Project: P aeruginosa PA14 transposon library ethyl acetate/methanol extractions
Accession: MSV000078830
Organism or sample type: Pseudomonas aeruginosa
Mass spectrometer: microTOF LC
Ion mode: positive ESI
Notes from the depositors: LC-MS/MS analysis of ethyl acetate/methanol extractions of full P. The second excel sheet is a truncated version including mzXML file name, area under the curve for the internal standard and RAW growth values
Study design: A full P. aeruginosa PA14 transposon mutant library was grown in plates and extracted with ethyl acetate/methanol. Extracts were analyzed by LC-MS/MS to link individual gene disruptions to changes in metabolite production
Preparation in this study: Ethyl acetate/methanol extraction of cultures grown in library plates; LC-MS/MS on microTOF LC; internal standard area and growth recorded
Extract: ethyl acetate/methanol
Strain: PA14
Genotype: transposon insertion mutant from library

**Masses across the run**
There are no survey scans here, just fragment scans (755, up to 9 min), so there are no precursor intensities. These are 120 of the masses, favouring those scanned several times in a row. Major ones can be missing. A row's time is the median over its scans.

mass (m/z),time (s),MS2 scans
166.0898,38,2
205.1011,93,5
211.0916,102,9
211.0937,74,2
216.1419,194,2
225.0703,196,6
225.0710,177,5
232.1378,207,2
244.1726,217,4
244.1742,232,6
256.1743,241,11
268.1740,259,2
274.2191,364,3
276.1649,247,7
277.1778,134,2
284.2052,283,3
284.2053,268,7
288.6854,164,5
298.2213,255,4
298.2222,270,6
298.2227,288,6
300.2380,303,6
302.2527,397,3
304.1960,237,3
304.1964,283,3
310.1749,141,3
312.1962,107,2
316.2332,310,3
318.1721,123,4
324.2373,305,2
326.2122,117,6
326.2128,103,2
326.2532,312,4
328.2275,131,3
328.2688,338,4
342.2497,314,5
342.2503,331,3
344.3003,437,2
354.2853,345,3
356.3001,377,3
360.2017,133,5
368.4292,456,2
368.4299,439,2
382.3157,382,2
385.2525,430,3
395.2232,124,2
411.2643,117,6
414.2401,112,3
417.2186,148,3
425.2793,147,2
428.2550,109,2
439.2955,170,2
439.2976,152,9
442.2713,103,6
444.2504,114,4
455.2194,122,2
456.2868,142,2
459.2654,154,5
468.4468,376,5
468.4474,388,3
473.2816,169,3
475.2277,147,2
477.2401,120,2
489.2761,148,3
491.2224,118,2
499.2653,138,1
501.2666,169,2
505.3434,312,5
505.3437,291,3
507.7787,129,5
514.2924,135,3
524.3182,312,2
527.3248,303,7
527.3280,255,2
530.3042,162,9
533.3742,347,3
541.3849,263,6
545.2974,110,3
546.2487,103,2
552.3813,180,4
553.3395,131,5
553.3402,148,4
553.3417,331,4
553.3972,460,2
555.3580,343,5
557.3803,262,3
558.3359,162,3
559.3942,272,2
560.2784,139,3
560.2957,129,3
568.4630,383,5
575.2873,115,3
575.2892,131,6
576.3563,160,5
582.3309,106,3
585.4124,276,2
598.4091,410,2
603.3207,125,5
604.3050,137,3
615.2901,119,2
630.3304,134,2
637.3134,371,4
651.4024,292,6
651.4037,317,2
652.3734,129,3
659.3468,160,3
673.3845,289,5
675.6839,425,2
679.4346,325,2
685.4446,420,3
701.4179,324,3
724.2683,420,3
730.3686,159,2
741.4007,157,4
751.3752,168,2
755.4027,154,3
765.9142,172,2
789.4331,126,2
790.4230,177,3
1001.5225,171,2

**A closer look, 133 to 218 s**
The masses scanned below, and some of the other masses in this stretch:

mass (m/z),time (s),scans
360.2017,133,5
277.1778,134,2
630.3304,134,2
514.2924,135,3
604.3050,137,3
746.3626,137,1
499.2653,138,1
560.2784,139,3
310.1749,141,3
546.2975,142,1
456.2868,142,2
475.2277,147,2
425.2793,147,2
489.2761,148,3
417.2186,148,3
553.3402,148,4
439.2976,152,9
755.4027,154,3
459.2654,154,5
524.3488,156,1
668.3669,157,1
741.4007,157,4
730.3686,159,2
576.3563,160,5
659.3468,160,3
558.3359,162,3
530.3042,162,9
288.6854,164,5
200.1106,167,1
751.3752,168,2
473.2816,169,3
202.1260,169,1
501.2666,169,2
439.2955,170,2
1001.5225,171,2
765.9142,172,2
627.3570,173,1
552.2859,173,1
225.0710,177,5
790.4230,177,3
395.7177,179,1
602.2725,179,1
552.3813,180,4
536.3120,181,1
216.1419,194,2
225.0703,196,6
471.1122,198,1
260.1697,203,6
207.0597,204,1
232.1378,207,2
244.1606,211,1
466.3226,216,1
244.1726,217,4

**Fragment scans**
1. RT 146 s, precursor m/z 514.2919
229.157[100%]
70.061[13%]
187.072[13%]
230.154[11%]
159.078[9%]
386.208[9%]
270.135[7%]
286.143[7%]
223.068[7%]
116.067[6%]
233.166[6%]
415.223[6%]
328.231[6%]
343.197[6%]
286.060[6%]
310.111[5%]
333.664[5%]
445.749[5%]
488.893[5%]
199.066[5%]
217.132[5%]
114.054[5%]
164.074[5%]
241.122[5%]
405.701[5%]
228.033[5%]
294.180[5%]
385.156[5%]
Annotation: C23H40N5O8+; most likely C23H39N5O8 as [M+H]+. No structure assigned. This scan alone may not settle the call.
Peak assignments:
385.156 = C17H25N2O8+
343.197 = C15H27N4O5+
286.143 = C12H20N3O5+
241.122 = C16H17O2+
233.166 = C14H21N2O+
230.154 = C15H20NO+
229.157 = C16H21O+
223.068 = C5H11N4O6+
187.072 = C7H11N2O4+
159.078 = C6H11N2O3+
114.054 = C5H8NO2+

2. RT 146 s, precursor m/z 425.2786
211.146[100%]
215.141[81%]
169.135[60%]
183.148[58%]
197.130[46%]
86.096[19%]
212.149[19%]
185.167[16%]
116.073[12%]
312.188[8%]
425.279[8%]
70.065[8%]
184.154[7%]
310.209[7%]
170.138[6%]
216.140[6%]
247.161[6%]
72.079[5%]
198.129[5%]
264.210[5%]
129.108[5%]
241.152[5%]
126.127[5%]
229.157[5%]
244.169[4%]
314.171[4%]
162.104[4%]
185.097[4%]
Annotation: C21H37N4O5+; most likely C21H36N4O5 as [M+H]+. No structure assigned. This scan alone may not settle the call.
Possible structures for C21H36N4O5 [M+H]+ (probability):
CC(C)CC(N)C(=O)N1CCCC1C(=O)NC(C(=O)N1CCCC1C(=O)O)C(C)C (in silico), p=0.12
CCC(C)C(N)C(=O)N1CCCC1C(=O)NC(C(=O)N1CCCC1C(=O)O)C(C)C (in silico), p=0.04
other, p=0.84
Peak assignments:
425.279 = C21H37N4O5+ (precursor)
314.171 = C14H24N3O5+
312.188 = C15H26N3O4+
310.209 = C16H28N3O3+
244.169 = C16H22NO+
241.152 = C7H21N4O5+
216.140 = C14H18NO+
198.129 = C14H16N+
185.167 = C10H21N2O+
185.097 = C13H13O+
183.148 = C10H19N2O+
169.135 = C9H17N2O+
126.127 = C8H16N+
86.096 = C5H12N+
72.079 = C4H10N+
70.065 = C4H8N+

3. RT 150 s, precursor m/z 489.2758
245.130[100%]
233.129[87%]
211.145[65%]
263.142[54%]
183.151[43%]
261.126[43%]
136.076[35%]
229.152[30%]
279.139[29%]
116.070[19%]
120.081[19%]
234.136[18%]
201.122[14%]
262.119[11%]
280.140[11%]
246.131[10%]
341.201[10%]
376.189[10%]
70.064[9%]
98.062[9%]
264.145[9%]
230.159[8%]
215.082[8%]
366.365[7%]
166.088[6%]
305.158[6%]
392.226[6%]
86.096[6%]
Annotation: Tentatively CC(C)CC(N)C(=O)N1CCCC1C(=O)NC(Cc1ccc(O)cc1)C(=O)N1CCCC1C(=O)O or a related isomer (C25H36N4O6, [M+H]+).
Possible structures for C25H36N4O6 [M+H]+ (probability):
CC(C)CC(N)C(=O)N1CCCC1C(=O)NC(Cc1ccc(O)cc1)C(=O)N1CCCC1C(=O)O, p=0.18
CCC(C)C(N)C(=O)N1CCCC1C(=O)NC(Cc1ccc(O)cc1)C(=O)N1CCCC1C(=O)O (in silico), p=0.04
other, p=0.78
Peak assignments:
279.139 = C19H19O2+
262.119 = C13H16N3O3+
234.136 = C10H20NO5+
233.129 = C13H17N2O2+
229.152 = C11H21N2O3+
215.082 = C12H11N2O2+
211.145 = C11H19N2O2+
201.122 = C9H17N2O3+
166.088 = C9H12NO2+
136.076 = C8H10NO+
120.081 = C8H10N+
116.070 = C5H10NO2+
86.096 = C5H12N+
70.064 = C4H8N+

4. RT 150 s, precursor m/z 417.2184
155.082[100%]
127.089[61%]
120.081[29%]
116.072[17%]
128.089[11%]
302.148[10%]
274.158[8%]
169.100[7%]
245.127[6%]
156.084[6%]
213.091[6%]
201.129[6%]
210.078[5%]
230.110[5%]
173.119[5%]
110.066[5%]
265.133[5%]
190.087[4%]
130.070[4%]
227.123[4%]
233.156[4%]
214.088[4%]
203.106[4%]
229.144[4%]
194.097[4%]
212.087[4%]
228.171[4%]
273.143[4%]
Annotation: Ion formula probably C21H29N4O5+. This scan alone may not settle the call.
Possible structures for C21H28N4O5 [M+H]+ (probability):
NC(Cc1ccccc1)C(=O)N1CCCC1C(=O)NCC(=O)N1CCCC1C(=O)O, p=0.20
NCC(=O)N1CCCC1C(=O)NC(Cc1ccccc1)C(=O)N1CCCC1C(=O)O (in silico), p=0.04
other, p=0.76
Peak assignments:
302.148 = C16H20N3O3+
265.133 = C17H17N2O+
233.156 = C15H21O2+
214.088 = C13H12NO2+
213.091 = C14H13O2+
210.078 = C10H12NO4+
201.129 = C14H17O+
190.087 = C11H12NO2+
173.119 = C9H17O3+
169.100 = C13H13+
155.082 = C7H11N2O2+
120.081 = C8H10N+
116.072 = C5H10NO2+

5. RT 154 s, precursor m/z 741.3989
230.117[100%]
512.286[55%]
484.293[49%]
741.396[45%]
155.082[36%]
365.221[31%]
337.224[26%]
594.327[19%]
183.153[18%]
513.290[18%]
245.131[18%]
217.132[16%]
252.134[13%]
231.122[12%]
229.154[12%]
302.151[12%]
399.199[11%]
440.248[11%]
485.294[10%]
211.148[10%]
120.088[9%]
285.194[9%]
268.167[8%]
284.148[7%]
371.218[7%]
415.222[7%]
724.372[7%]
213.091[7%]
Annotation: Tentatively CCC(C)C(NC(=O)C1CCCN1C(=O)CNC(=O)C1CCCN1C(=O)C(N)Cc1ccccc1)C(=O)N1CCCC1C(=O)NC(CC(N)=O)C(=O)O or a related isomer (C36H52N8O9, [M+H]+). This scan alone may not settle the call.
Peak assignments:
741.396 = C36H53N8O9+ (precursor)
724.372 = C36H50N7O9+
252.134 = C12H18N3O3+
217.132 = C13H17N2O+
213.091 = C14H13O2+
211.148 = C16H19+
155.082 = C7H11N2O2+

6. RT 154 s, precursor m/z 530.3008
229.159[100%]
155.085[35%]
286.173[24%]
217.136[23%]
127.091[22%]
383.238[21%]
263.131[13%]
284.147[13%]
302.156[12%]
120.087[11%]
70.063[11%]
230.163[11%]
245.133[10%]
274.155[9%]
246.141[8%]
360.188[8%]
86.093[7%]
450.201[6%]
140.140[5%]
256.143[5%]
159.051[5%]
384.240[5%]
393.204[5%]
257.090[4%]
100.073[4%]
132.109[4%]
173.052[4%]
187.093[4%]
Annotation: C27H40N5O6+; most likely C27H39N5O6 as [M+H]+. No structure assigned. This scan alone may not settle the call.
Possible structures for C27H39N5O6 [M+H]+ (probability):
CCC(C)C(NC(=O)C1CCCN1C(=O)CNC(=O)C1CCCN1C(=O)C(N)Cc1ccccc1)C(=O)O, p=0.26
CC(C)CC(NC(=O)C1CCCN1C(=O)CNC(=O)C1CCCN1C(=O)C(N)Cc1ccccc1)C(=O)O (in silico), p=0.06
CCC(C)C(NC(=O)C1CCCN1C(=O)C(Cc1ccccc1)NC(=O)C1CCCN1C(=O)CN)C(=O)O, p=0.03
other, p=0.65
Peak assignments:
383.238 = C21H35O6+
302.156 = C14H24NO6+
284.147 = C14H22NO5+
274.155 = C15H20N3O2+
263.131 = C16H15N4+
245.133 = C19H17+
229.159 = C16H21O+
217.136 = C13H17N2O+
159.051 = C4H7N4O3+
155.085 = C12H11+

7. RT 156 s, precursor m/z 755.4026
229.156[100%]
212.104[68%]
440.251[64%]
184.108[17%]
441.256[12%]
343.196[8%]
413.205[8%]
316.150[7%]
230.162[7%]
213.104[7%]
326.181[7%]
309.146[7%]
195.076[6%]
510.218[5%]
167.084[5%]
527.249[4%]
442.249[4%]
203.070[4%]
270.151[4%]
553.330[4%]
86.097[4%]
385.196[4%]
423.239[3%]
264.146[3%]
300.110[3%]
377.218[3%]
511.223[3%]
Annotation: C33H55N8O12+; most likely C33H54N8O12 as [M+H]+. No structure assigned.
Peak assignments:
212.104 = C9H14N3O3+
184.108 = C8H14N3O2+
167.084 = C13H11+

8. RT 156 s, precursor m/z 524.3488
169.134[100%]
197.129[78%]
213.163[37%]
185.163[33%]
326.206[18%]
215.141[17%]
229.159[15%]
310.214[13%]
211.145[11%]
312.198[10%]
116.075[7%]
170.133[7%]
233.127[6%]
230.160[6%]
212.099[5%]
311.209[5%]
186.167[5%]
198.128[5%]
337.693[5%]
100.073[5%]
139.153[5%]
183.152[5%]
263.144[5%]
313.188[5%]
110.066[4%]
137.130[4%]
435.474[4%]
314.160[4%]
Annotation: Tentatively CC(C)CC(NC(=O)C(N)C(C)C)C(=O)N1CCCC1C(=O)NC(C(=O)N1CCCC1C(=O)O)C(C)C or a related isomer (C26H45N5O6, [M+H]+). This scan alone may not settle the call.
Peak assignments:
314.160 = C15H24NO6+
313.188 = C14H25N4O4+
311.209 = C15H27N4O3+
310.214 = C16H28N3O3+
263.144 = C19H19O+
233.127 = C13H17N2O2+
229.159 = C16H21O+
213.163 = C16H21+
211.145 = C11H19N2O2+
198.128 = C14H16N+
197.129 = C10H17N2O2+
169.134 = C9H17N2O+

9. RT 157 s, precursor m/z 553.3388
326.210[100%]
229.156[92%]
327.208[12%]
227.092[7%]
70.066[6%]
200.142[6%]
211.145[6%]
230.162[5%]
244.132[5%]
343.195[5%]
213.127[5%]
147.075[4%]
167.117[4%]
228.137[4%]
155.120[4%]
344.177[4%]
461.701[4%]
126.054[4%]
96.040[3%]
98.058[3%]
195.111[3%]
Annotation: Tentatively CCC(C)C(NC(=O)C(N)CC(N)=O)C(=O)N1CCCC1C(=O)N1CCCC1C(=O)NC(CC(C)C)C(=O)O or a related isomer (C26H44N6O7, [M+H]+). This scan alone may not settle the call.
Possible structures for C26H44N6O7 [M+H]+ (probability):
CCC(C)C(NC(=O)C(N)CC(N)=O)C(=O)N1CCCC1C(=O)N1CCCC1C(=O)NC(CC(C)C)C(=O)O, p=0.28
CCC(C)C(NC(=O)C1CCCN1C(=O)C1CCCN1C(=O)C(NC(=O)C(N)CC(N)=O)C(C)CC)C(=O)O (in silico), p=0.08
other, p=0.64
Peak assignments:
213.127 = C15H17O+
211.145 = C11H19N2O2+
200.142 = C14H18N+
70.066 = C4H8N+

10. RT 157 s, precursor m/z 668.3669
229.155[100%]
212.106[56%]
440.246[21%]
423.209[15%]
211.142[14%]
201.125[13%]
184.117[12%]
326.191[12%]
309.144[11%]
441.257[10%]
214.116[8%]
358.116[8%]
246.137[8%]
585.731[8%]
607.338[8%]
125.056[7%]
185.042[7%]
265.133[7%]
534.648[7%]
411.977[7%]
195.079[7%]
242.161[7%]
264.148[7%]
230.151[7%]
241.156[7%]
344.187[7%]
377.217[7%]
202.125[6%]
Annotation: C30H50N7O10+; most likely C30H49N7O10 as [M+H]+. No structure assigned. This scan alone may not settle the call.
Peak assignments:
265.133 = C17H17N2O+
246.137 = C12H16N5O+
242.161 = C10H20N5O2+
230.151 = C10H20N3O3+
229.155 = C11H21N2O3+
212.106 = C14H14NO+
201.125 = C9H17N2O3+

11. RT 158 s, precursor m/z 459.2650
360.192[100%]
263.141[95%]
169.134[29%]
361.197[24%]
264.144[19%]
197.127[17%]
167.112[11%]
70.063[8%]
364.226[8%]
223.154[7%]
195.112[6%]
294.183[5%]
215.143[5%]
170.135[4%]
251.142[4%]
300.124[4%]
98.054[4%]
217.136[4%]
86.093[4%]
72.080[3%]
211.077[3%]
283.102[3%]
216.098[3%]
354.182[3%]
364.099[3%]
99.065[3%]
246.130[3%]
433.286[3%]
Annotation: Ion formula probably C24H35N4O5+. This scan alone may not settle the call.
Possible structures for C24H34N4O5 [M+H]+ (probability):
CC(C)C(N)C(=O)N1CCCC1C(=O)N1CCCC1C(=O)NC(Cc1ccccc1)C(=O)O (in silico), p=0.08
CC(C)C(NC(=O)C1CCCN1)C(=O)N1CCCC1C(=O)NC(Cc1ccccc1)C(=O)O (in silico), p=0.03
other, p=0.89
Peak assignments:
360.192 = C19H26N3O4+
251.142 = C18H19O+
215.143 = C15H19O+
197.127 = C10H17N2O2+
195.112 = C10H15N2O2+
169.134 = C9H17N2O+
167.112 = C4H15N4O3+

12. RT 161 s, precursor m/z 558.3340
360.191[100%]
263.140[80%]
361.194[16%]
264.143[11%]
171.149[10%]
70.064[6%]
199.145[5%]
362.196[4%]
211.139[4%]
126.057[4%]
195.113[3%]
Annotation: Likely CC(C)C(N)C(=O)NC(C(=O)N1CCCC1C(=O)N1CCCC1C(=O)NC(Cc1ccccc1)C(=O)O)C(C)C or a close isomer (C29H43N5O6, [M+H]+). Likely class: Polypeptides.
Peak assignments:
263.140 = C14H19N2O3+
199.145 = C10H19N2O2+
171.149 = C9H19N2O+
70.064 = C4H8N+

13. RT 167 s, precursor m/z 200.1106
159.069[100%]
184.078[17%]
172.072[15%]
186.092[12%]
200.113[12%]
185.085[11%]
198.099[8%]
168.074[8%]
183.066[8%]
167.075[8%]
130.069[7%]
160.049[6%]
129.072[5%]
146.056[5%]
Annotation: C13H14NO+; most likely C13H13NO as [M+H]+. No structure assigned.
Peak assignments:
186.092 = C12H12NO+
184.078 = C12H10NO+
129.072 = C10H9+

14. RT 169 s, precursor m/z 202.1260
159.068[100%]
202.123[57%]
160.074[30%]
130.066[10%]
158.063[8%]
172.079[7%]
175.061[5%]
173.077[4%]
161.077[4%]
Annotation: Likely 2-butyl-1H-quinolin-4-one, CCCCc1cc(=O)c2ccccc2[nH]1 (C13H15NO, [M+H]+).
Possible structures for C13H15NO [M+H]+ (probability):
2-butyl-1H-quinolin-4-one, CCCCc1cc(=O)c2ccccc2[nH]1, p=0.75
2-(2-methylpropyl)-1H-quinolin-4-one, CC(C)Cc1cc(=O)c2ccccc2[nH]1, p=0.03
other, p=0.22
Peak assignments:
202.123 = C13H16NO+ (precursor)
130.066 = C9H8N+

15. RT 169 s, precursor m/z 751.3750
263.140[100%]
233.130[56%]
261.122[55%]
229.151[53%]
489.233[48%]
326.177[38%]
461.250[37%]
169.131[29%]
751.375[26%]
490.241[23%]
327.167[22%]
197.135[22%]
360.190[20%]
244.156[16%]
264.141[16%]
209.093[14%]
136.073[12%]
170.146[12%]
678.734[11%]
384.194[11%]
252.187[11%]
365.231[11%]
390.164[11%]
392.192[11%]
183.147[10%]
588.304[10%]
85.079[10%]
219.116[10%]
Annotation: Tentatively CC(C)C(NC(=O)C1CCCN1C(=O)C(N)Cc1ccc(O)cc1)C(=O)NC(CCC(=O)O)C(=O)N1CCCC1C(=O)NC(Cc1ccccc1)C(=O)O or a related isomer (C38H50N6O10, [M+H]+). This scan alone may not settle the call.
Peak assignments:
326.177 = C20H24NO3+
219.116 = C17H15+
209.093 = C10H13N2O3+

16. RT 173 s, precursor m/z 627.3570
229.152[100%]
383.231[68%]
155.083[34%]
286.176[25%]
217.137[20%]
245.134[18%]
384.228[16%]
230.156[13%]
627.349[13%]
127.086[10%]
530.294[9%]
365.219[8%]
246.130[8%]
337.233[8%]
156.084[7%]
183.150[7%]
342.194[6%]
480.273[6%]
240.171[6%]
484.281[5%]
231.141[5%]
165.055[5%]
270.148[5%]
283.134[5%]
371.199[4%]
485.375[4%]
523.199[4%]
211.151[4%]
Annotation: Tentatively Isoleucine, L-prolyl-phenylalanyl-prolylglycyl-prolyl-, CCC(C)C(NC(=O)C1CCCN1C(=O)CNC(=O)C1CCCN1C(=O)C(Cc1ccccc1)NC(=O)C1CCCN1)C(=O)O or a related isomer (C32H46N6O7, [M+H]+).
Peak assignments:
627.349 = C32H47N6O7+ (precursor)
530.294 = C27H40N5O6+
286.176 = C13H24N3O4+
270.148 = C17H20NO2+
246.130 = C18H16N+
240.171 = C12H22N3O2+
229.152 = C11H21N2O3+
183.150 = C10H19N2O+
165.055 = C9H9O3+
155.083 = C7H11N2O2+
127.086 = C6H11N2O+

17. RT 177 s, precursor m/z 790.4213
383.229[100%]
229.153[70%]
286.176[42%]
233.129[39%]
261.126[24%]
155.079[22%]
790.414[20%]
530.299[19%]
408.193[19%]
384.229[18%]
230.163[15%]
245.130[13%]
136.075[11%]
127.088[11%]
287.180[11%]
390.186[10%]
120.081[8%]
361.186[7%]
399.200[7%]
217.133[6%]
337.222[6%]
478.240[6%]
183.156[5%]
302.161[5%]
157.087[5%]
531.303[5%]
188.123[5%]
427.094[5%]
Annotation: Ion formula probably C41H56N7O9+. This scan alone may not settle the call.
Possible structures for C41H55N7O9 [M+H]+ (probability):
CCC(C)C(NC(=O)C1CCCN1C(=O)CNC(=O)C1CCCN1C(=O)C(Cc1ccccc1)NC(=O)C1CCCN1C(=O)C(N)Cc1ccc(O)cc1)C(=O)O, p=0.26
CCC(C)C(NC(=O)C1CCCN1C(=O)C(Cc1ccccc1)NC(=O)C1CCCN1C(=O)CNC(=O)C1CCCN1C(=O)C(N)Cc1ccc(O)cc1)C(=O)O, p=0.06
other, p=0.68
Peak assignments:
790.414 = C41H56N7O9+ (precursor)
233.129 = C13H17N2O2+
229.153 = C11H21N2O3+
217.133 = C13H17N2O+
157.087 = C8H13O3+
136.075 = C8H10NO+
127.088 = C6H11N2O+
120.081 = C8H10N+

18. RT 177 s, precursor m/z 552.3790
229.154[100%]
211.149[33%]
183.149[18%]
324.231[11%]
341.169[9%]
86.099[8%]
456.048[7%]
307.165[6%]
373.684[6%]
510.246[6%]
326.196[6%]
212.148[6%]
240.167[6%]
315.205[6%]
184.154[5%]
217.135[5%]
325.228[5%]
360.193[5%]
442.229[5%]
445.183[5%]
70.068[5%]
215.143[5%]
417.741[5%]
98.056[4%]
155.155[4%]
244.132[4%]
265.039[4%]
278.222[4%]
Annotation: Ion formula probably C28H50N5O6+.
Possible structures for C28H49N5O6 [M+H]+ (probability):
CCC(C)C(N)C(=O)N1CCCC1C(=O)NC(C(=O)N1CCCC1C(=O)NC(C(=O)O)C(C)CC)C(C)CC (in silico), p=0.21
other, p=0.79
Peak assignments:
341.169 = C16H25N2O6+
326.196 = C17H28NO5+
324.231 = C17H30N3O3+
307.165 = C16H23N2O4+
278.222 = C16H28N3O+
240.167 = C7H22N5O4+
229.154 = C11H21N2O3+
217.135 = C13H17N2O+
215.143 = C15H19O+
211.149 = C16H19+
183.149 = C10H19N2O+
155.155 = C9H19N2+

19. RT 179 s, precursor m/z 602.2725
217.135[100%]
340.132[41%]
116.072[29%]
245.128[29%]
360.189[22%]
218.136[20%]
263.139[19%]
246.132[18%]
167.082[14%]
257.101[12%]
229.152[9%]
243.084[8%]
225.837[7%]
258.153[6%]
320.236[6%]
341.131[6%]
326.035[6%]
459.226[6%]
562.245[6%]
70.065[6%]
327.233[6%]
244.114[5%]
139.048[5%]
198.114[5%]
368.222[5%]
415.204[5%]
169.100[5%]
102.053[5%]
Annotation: Ion formula probably C29H40N5O7S+. This scan alone may not settle the call.
Possible structures for C29H39N5O7S [M+H]+ (probability):
CSCCC(NC(=O)C1CCC(=O)N1)C(=O)N1CCCC1C(=O)NC(Cc1ccccc1)C(=O)N1CCCC1C(=O)O (in silico), p=0.14
other, p=0.86
Peak assignments:
263.139 = C14H19N2O3+
245.128 = C14H17N2O2+
198.114 = C10H16NO3+
169.100 = C13H13+
167.082 = C8H11N2O2+
116.072 = C5H10NO2+
70.065 = C4H8N+

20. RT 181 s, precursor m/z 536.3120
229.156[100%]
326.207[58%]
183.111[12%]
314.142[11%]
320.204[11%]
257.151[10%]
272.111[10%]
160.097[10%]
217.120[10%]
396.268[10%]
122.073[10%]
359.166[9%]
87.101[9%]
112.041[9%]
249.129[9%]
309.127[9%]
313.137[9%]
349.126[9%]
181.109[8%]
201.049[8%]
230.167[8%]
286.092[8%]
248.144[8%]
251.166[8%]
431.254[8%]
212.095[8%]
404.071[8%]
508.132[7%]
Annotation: C26H42N5O7+; most likely C26H41N5O7 as [M+H]+. No structure assigned. This scan alone may not settle the call.
Possible structures for C26H41N5O7 [M+H]+ (probability):
CCC(C)C(NC(=O)C1CCCN1C(=O)C1CCCN1C(=O)C(NC(=O)C1CCC(=O)N1)C(C)C)C(=O)O (in silico), p=0.07
CC(C)CC(NC(=O)C1CCCN1C(=O)C1CCCN1C(=O)C(NC(=O)C1CCC(=O)N1)C(C)C)C(=O)O (in silico), p=0.05
other, p=0.88
Peak assignments:
349.126 = C18H21O7+
326.207 = C16H28N3O4+
320.204 = C15H30NO6+
314.142 = C18H20NO4+
313.137 = C14H21N2O6+
251.166 = C15H23O3+
249.129 = C18H17O+
248.144 = C18H18N+
230.167 = C14H20N3+
201.049 = C7H9N2O5+
160.097 = C7H14NO3+
112.041 = C5H6NO2+

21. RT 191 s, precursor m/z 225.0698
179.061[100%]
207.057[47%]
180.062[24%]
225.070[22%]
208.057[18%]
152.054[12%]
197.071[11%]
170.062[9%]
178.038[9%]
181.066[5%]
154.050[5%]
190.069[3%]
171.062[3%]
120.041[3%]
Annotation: C13H8N2O2, seen as [M+H]+; assigned to phenazine-1-carboxylic acid, O=C(O)c1cccc2nc3ccccc3nc12.
Possible structures for C13H8N2O2 [M+H]+ (probability):
phenazine-1-carboxylic acid, O=C(O)c1cccc2nc3ccccc3nc12, p=0.98
other, p=0.02
Peak assignments:
207.057 = C13H7N2O+
197.071 = C12H9N2O+
179.061 = C12H7N2+

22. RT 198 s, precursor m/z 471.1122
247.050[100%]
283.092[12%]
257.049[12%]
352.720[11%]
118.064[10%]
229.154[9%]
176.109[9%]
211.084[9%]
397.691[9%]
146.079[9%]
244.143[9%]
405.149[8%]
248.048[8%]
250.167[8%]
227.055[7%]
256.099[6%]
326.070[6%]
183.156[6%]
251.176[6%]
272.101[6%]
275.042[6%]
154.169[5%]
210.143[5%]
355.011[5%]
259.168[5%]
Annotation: Comes out with scan 21, and the two masses fit one molecule, C13H8N2O2, as [M+H]+ there and [2M+Na]+ here. The ion is then C26H16N4NaO4+.

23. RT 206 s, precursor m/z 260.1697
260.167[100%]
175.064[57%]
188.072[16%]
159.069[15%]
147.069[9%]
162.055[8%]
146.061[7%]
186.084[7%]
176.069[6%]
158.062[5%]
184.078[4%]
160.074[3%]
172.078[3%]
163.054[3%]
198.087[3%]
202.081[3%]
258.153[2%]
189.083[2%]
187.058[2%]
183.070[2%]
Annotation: Probably not a sample metabolite as such: calcium adduct ion, CaC15H26N+. This scan alone may not settle the call.

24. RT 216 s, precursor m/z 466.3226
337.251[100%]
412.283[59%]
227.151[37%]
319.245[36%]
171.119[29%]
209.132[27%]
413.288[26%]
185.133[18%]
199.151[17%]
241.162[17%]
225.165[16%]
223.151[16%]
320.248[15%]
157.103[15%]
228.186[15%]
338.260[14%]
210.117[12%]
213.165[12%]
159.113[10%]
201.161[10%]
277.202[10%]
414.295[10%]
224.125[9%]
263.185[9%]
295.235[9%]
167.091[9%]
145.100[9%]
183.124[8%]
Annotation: [M+H]+ of C26H43NO6; best candidate, uncertain: glycocholic acid, CC(CCC(=O)NCC(=O)O)C1CCC2C3C(O)CC4CC(O)CCC4(C)C3CC(O)C12C.
Possible structures for C26H43NO6 [M+H]+ (probability):
glycocholic acid, CC(CCC(=O)NCC(=O)O)C1CCC2C3C(O)CC4CC(O)CCC4(C)C3CC(O)C12C, p=0.54
CC(CCC(=O)NCC(=O)O)C1CCC2C3(O)CCC4CC(O)CCC4(C)C3CC(O)C12C, p=0.06
other, p=0.40
Peak assignments:
412.283 = C26H38NO3+
337.251 = C24H33O+
277.202 = C14H29O5+
263.185 = C13H27O5+
225.165 = C17H21+
213.165 = C16H21+
209.132 = C16H17+
185.133 = C14H17+
171.119 = C13H15+
167.091 = C6H15O5+
145.100 = C11H13+

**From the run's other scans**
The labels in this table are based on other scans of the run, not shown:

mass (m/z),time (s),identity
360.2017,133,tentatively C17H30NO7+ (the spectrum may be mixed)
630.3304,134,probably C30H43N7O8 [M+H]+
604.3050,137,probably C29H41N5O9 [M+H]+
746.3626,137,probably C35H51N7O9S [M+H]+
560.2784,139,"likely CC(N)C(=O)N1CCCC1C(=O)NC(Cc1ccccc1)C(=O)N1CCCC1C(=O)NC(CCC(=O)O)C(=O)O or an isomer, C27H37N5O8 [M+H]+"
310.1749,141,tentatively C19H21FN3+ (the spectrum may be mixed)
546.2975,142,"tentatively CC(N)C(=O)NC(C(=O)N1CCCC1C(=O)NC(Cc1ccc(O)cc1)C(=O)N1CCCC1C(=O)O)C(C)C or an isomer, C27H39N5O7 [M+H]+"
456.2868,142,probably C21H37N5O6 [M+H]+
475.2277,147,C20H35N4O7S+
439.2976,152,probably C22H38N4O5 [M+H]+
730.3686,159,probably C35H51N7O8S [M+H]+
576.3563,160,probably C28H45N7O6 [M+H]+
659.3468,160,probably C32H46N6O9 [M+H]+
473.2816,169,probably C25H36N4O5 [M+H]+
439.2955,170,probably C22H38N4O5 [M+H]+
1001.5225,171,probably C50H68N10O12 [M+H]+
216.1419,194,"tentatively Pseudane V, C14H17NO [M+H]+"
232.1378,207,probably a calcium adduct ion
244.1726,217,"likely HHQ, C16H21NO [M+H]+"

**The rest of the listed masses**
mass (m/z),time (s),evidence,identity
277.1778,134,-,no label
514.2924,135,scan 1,probably C23H39N5O8 [M+H]+
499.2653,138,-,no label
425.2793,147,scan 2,probably C21H36N4O5 [M+H]+
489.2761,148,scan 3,"tentatively CC(C)CC(N)C(=O)N1CCCC1C(=O)NC(Cc1ccc(O)cc1)C(=O)N1CCCC1C(=O)O or an isomer, C25H36N4O6 [M+H]+"
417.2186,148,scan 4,tentatively C21H29N4O5+
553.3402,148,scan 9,"tentatively CCC(C)C(NC(=O)C(N)CC(N)=O)C(=O)N1CCCC1C(=O)N1CCCC1C(=O)NC(CC(C)C)C(=O)O or an isomer, C26H44N6O7 [M+H]+"
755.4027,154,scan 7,probably C33H54N8O12 [M+H]+
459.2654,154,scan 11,tentatively C24H35N4O5+
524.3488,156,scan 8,"tentatively CC(C)CC(NC(=O)C(N)C(C)C)C(=O)N1CCCC1C(=O)NC(C(=O)N1CCCC1C(=O)O)C(C)C or an isomer, C26H45N5O6 [M+H]+"
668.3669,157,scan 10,probably C30H49N7O10 [M+H]+
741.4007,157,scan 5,"tentatively CCC(C)C(NC(=O)C1CCCN1C(=O)CNC(=O)C1CCCN1C(=O)C(N)Cc1ccccc1)C(=O)N1CCCC1C(=O)NC(CC(N)=O)C(=O)O or an isomer, C36H52N8O9 [M+H]+"
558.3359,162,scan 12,"likely CC(C)C(N)C(=O)NC(C(=O)N1CCCC1C(=O)N1CCCC1C(=O)NC(Cc1ccccc1)C(=O)O)C(C)C or an isomer, C29H43N5O6 [M+H]+"
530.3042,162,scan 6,probably C27H39N5O6 [M+H]+
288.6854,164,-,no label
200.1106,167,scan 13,probably C13H13NO [M+H]+
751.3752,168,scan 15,"tentatively CC(C)C(NC(=O)C1CCCN1C(=O)C(N)Cc1ccc(O)cc1)C(=O)NC(CCC(=O)O)C(=O)N1CCCC1C(=O)NC(Cc1ccccc1)C(=O)O or an isomer, C38H50N6O10 [M+H]+"
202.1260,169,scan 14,"likely 2-butyl-1H-quinolin-4-one, C13H15NO [M+H]+"
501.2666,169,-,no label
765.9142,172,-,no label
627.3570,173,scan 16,"tentatively Isoleucine, L-prolyl-phenylalanyl-prolylglycyl-prolyl- or an isomer, C32H46N6O7 [M+H]+"
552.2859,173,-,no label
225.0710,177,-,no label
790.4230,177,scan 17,tentatively C41H56N7O9+
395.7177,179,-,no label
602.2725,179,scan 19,tentatively C29H40N5O7S+
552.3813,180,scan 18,tentatively C28H50N5O6+
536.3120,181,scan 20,probably C26H41N5O7 [M+H]+
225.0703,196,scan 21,"phenazine-1-carboxylic acid, C13H8N2O2 [M+H]+"
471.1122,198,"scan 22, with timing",probably [2M+Na]+ of the molecule that gives 225.0703 (phenazine-1-carboxylic acid)
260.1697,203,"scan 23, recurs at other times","probably a calcium adduct ion (perhaps background, or a peak's tail)"
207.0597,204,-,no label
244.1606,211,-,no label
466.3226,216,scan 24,"tentatively glycocholic acid, C26H43NO6 [M+H]+"

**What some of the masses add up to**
- At 196 s, 2 masses probably come from one molecule, phenazine-1-carboxylic acid (C13H8N2O2): 225.0703 [M+H]+ and 471.1122 [2M+Na]+.